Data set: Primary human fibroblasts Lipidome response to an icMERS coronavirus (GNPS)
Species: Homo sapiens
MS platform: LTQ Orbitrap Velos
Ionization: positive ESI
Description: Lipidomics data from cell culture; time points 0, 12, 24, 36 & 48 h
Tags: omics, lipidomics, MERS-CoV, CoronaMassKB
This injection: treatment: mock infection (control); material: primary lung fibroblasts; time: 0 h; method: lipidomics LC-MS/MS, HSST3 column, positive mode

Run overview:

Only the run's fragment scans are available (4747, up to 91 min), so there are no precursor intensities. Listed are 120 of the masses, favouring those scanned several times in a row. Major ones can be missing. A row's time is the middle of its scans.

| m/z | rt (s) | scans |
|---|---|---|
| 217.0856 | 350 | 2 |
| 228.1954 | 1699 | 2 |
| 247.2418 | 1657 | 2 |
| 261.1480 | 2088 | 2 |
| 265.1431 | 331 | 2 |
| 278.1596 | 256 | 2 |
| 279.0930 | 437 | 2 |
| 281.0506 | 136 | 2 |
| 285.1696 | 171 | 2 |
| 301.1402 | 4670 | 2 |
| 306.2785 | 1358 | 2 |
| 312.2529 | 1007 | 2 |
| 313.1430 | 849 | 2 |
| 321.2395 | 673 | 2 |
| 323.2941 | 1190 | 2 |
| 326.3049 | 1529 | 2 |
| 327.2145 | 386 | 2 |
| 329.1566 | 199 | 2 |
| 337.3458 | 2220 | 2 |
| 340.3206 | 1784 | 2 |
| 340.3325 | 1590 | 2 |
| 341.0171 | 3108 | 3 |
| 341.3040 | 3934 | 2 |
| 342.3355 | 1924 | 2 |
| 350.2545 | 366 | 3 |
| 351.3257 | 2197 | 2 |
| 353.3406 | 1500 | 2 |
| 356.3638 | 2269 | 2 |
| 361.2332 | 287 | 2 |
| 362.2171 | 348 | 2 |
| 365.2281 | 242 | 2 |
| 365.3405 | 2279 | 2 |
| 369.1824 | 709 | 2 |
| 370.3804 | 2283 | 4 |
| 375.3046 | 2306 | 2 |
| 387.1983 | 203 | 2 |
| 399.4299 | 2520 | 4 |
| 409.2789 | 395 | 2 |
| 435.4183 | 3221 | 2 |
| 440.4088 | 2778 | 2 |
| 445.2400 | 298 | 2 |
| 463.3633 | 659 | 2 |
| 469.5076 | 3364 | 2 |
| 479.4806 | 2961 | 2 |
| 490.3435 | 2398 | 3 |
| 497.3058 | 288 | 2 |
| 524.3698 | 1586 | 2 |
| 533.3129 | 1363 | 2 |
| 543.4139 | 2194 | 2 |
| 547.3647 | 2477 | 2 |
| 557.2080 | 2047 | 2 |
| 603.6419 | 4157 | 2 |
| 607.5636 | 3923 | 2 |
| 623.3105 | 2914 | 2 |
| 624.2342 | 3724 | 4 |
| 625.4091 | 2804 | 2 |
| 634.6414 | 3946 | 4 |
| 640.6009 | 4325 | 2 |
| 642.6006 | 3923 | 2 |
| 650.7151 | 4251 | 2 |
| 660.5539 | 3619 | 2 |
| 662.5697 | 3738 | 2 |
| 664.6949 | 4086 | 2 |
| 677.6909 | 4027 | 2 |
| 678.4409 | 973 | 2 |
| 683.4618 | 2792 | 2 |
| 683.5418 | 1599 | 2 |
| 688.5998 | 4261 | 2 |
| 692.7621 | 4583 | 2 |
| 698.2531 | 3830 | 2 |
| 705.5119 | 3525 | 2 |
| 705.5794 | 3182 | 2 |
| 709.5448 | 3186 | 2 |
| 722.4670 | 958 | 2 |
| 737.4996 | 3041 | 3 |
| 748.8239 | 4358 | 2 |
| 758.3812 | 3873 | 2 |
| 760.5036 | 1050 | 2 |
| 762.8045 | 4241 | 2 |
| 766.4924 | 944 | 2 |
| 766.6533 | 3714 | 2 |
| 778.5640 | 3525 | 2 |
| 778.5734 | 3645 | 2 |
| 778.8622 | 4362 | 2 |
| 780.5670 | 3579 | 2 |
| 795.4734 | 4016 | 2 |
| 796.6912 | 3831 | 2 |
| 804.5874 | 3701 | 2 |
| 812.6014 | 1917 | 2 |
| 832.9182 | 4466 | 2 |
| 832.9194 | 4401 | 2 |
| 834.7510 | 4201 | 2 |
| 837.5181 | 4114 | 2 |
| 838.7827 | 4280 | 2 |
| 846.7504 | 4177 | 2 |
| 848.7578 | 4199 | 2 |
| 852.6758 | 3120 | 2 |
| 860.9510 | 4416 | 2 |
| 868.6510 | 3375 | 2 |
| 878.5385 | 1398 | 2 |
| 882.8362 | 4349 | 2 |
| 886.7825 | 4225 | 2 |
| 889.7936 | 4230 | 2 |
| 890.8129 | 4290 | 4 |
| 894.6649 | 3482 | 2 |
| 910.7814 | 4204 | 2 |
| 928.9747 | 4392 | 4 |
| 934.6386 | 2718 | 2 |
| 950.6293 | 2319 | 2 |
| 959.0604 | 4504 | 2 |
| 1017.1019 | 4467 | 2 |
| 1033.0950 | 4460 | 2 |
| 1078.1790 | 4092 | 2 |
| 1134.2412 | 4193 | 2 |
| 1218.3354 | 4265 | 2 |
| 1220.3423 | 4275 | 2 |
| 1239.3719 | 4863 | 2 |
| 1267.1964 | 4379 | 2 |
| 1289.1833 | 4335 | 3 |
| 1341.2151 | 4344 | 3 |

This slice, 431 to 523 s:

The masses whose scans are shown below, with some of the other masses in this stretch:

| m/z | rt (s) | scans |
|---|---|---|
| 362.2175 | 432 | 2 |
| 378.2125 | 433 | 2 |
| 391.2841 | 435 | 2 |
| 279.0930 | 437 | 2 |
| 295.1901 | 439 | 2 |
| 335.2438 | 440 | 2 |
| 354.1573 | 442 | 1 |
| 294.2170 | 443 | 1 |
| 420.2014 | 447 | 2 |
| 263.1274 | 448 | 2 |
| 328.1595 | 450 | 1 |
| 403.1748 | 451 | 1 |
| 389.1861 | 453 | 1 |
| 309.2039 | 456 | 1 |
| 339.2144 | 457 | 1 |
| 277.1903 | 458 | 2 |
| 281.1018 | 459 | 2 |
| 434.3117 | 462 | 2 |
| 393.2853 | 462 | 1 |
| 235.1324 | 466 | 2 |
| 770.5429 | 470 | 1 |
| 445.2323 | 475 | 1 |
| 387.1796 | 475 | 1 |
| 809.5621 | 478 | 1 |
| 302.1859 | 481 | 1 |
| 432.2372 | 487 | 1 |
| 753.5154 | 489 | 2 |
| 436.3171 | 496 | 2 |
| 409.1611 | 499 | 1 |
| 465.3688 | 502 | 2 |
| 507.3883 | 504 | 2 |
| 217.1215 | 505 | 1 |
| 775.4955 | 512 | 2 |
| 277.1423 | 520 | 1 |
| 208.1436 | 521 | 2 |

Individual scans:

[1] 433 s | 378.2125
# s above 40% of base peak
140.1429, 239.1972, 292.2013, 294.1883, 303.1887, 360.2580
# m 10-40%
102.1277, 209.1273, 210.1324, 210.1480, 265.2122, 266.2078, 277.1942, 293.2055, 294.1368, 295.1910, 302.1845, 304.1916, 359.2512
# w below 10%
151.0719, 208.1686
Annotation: Small ions: 140.1429 C9H18N+, 102.1277 C6H16N+. Formula: undetermined. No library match.

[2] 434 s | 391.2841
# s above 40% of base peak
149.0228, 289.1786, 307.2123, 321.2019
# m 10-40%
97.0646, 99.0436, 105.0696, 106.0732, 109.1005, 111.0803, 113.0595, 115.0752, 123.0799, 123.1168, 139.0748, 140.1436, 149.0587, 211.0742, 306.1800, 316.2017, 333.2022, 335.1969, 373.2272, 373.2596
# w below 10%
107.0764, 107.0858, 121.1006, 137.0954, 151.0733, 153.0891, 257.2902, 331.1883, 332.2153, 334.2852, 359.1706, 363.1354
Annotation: Small ions: 140.1436 C9H18N+, 123.1168 C9H15+, 121.1006 C9H13+, 109.1005 C8H13+, 107.0858 C8H11+, 105.0696 C8H9+. Formula: undetermined. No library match.

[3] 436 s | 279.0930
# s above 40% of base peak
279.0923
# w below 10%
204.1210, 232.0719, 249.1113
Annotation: Ion formula probably C18H16OP+. This scan alone may not settle the call.

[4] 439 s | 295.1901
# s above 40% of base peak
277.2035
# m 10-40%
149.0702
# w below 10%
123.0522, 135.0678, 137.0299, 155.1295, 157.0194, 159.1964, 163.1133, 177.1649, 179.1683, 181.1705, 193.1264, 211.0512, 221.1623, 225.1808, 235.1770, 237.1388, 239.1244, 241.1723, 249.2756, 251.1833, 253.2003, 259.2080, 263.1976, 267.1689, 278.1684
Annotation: Composition C17H27O4+; not identified further. This scan alone may not settle the call. Much of the strong signal is not assigned to this ion.

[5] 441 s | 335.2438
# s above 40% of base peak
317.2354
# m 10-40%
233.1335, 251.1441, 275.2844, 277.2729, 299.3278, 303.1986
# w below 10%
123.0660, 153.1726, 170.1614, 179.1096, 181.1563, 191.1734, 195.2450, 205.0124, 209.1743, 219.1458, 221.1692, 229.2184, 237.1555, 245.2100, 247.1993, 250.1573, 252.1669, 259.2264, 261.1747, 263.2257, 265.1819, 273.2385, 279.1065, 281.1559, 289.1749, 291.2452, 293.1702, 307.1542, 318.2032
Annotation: Formula candidates: C16H36N2O3P+ 0.39. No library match.

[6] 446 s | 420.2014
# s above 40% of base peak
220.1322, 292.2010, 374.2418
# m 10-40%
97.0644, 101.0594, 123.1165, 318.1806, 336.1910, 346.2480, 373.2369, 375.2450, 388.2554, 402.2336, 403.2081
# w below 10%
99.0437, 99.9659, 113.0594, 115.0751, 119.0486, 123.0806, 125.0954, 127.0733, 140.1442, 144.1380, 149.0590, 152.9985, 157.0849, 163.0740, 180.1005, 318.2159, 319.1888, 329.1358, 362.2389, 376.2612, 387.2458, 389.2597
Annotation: Small ions: 123.1165 C9H15+, 123.0806 C8H11O+. Formula: undetermined. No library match.

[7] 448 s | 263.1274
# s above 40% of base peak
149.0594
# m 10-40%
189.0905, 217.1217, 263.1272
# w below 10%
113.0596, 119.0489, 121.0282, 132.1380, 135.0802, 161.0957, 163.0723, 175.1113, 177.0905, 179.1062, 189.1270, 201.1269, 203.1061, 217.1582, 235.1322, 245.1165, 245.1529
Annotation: Composition C15H19O4+; not identified further. Confidence 1.00.
Peak formulas, by exact mass: 113.0596 C6H9O2+ | 121.0282 C7H5O2+ | 149.0594 C9H9O2+ | 177.0905 C11H13O2+ (C4H6O2 lost) | 189.0905 C12H13O2+ (C3H6O2 lost) | 189.1270 C13H17O+ (C2H2O3 lost) | 201.1269 C14H17O+ (CH2O3 lost) | 217.1217 C14H17O2+ (CH2O2 lost) | 235.1322 C14H19O3+ (CO lost) | 245.1165 C15H17O3+ (H2O lost) | 263.1272 precursor

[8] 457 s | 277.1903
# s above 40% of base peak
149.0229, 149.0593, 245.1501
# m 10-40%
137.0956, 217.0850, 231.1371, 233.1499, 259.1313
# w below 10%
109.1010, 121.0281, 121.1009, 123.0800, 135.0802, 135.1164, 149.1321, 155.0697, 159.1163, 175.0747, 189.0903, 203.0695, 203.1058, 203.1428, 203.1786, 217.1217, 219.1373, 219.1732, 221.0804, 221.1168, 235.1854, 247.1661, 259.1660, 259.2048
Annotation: Small ions: 149.1321 C11H17+, 121.1009 C9H13+, 109.1010 C8H13+. Formula: undetermined. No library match.

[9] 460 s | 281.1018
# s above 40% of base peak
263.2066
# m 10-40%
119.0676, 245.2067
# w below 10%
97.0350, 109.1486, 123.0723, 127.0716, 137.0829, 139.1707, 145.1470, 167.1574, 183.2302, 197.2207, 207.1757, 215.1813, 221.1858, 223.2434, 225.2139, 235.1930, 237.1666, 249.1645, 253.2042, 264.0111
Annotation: Composition C14H17O6+; not identified further. This scan alone may not settle the call. Much of the strong signal is not assigned to this ion.

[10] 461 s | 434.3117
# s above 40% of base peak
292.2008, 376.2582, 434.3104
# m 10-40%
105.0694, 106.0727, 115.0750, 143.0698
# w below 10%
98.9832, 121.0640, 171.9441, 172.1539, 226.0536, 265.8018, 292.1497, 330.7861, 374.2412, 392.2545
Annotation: Small ions: 105.0694 C8H9+. Formula: undetermined. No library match.

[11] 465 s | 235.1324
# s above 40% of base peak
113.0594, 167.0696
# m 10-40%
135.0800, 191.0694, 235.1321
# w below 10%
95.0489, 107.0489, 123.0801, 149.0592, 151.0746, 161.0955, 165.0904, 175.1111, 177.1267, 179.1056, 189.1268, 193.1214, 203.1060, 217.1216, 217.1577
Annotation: Composition C14H19O3+; not identified further. Confidence 0.99.
Peak formulas, by exact mass: 95.0489 C6H7O+ | 113.0594 C6H9O2+ | 135.0800 C9H11O+ | 149.0592 C9H9O2+ (C5H10O lost) | 161.0955 C11H13O+ (C3H6O2 lost) | 167.0696 C9H11O3+ (C5H8 lost) | 175.1111 C12H15O+ (C2H4O2 lost) | 189.1268 C13H17O+ (CH2O2 lost) | 191.0694 C11H11O3+ (C3H8 lost) | 217.1216 C14H17O2+ (H2O lost) | 235.1321 precursor

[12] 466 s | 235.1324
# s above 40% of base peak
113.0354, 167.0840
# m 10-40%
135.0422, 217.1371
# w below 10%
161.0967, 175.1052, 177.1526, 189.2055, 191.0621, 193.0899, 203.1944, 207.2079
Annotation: C14H19O3+; most likely C14H18O3 as [M+H]+. No structure assigned. Confidence 0.76.
Peak formulas, by exact mass: 161.0967 C11H13O+ (C3H6O2 lost) | 167.0840 C13H11+
Chance of each structure for C14H18O3 [M+H]+: Stiripentol, CC(C)(C)C(O)C=Cc1ccc2c(c1)OCO2 0.19 | 2-[1-(methoxymethyl)cyclopentyl]benzoic acid, COCC1(c2ccccc2C(=O)O)CCCC1 0.03 | 2-(1-methoxycyclohexyl)benzoic acid, COC1(c2ccccc2C(=O)O)CCCCC1 0.03 | something else 0.75

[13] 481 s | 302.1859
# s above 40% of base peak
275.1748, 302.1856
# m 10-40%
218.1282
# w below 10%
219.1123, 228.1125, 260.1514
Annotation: C17H24N3O2+; most likely C17H23N3O2 as [M+H]+. No structure assigned. Confidence 0.95.
Peak formulas, by exact mass: 218.1282 C12H16N3O+ (C5H8O lost) | 219.1123 C12H15N2O2+ (C5H9N lost) | 275.1748 C16H23N2O2+ (HCN lost) | 302.1856 precursor

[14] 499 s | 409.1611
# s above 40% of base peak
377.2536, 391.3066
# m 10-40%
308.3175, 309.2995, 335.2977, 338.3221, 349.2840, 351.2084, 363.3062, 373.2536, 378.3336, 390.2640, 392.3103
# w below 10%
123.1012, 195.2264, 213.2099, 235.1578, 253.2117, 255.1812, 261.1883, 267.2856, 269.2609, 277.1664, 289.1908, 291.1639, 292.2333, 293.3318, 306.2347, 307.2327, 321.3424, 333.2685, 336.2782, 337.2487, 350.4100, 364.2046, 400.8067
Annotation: Ion formula probably C22H26NaO6+.

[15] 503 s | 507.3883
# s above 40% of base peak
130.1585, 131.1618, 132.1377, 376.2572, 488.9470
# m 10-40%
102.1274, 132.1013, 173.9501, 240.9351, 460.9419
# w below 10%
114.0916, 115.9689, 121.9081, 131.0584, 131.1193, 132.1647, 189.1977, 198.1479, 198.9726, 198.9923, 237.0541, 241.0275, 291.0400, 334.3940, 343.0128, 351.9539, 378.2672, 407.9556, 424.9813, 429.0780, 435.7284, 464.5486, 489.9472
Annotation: Ion formula probably C28H51N4O4+. This scan alone may not settle the call. Confidence 0.68.
Peak formulas, by exact mass: 102.1274 C6H16N+ | 114.0916 C6H12NO+ | 130.1585 C8H20N+ | 132.1013 C6H14NO2+ | 132.1377 C7H18NO+ | 198.1479 C11H20NO2+ | 376.2572 C21H34N3O3+

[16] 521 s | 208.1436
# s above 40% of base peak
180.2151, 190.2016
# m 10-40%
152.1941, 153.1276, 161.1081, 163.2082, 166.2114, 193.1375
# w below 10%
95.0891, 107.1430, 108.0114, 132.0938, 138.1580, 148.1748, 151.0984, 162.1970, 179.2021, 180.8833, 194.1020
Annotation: Composition C11H18N3O+; not identified further. This scan alone may not settle the call.

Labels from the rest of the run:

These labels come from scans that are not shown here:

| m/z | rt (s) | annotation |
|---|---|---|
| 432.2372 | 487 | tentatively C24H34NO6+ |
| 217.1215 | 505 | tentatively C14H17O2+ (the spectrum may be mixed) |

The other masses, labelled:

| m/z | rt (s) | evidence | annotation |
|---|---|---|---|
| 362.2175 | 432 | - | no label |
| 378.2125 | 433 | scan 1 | no label |
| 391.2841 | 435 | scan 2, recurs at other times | no label (perhaps background, or a peak's tail) |
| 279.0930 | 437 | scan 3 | tentatively C18H16OP+ |
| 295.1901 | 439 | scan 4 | probably C17H27O4+ (the spectrum may be mixed) |
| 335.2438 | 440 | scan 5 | no label |
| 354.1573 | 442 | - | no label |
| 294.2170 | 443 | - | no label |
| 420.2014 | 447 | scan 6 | no label |
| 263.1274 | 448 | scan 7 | C15H19O4+ |
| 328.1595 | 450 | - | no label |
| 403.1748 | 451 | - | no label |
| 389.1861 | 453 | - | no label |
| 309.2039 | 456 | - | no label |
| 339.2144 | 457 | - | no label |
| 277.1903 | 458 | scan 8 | no label |
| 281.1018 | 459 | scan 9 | probably C14H17O6+ (the spectrum may be mixed) |
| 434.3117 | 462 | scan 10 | no label |
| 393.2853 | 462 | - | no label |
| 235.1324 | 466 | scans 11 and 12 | probably C14H18O3 [M+H]+ |
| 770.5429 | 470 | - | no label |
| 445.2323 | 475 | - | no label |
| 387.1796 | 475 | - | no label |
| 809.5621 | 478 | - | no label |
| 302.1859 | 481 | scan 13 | probably C17H23N3O2 [M+H]+ |
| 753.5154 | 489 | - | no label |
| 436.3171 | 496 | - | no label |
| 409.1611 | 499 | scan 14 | tentatively C22H26NaO6+ |
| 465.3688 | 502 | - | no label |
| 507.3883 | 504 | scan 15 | tentatively C28H51N4O4+ |
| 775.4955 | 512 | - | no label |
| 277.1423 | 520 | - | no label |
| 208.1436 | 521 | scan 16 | probably C11H18N3O+ |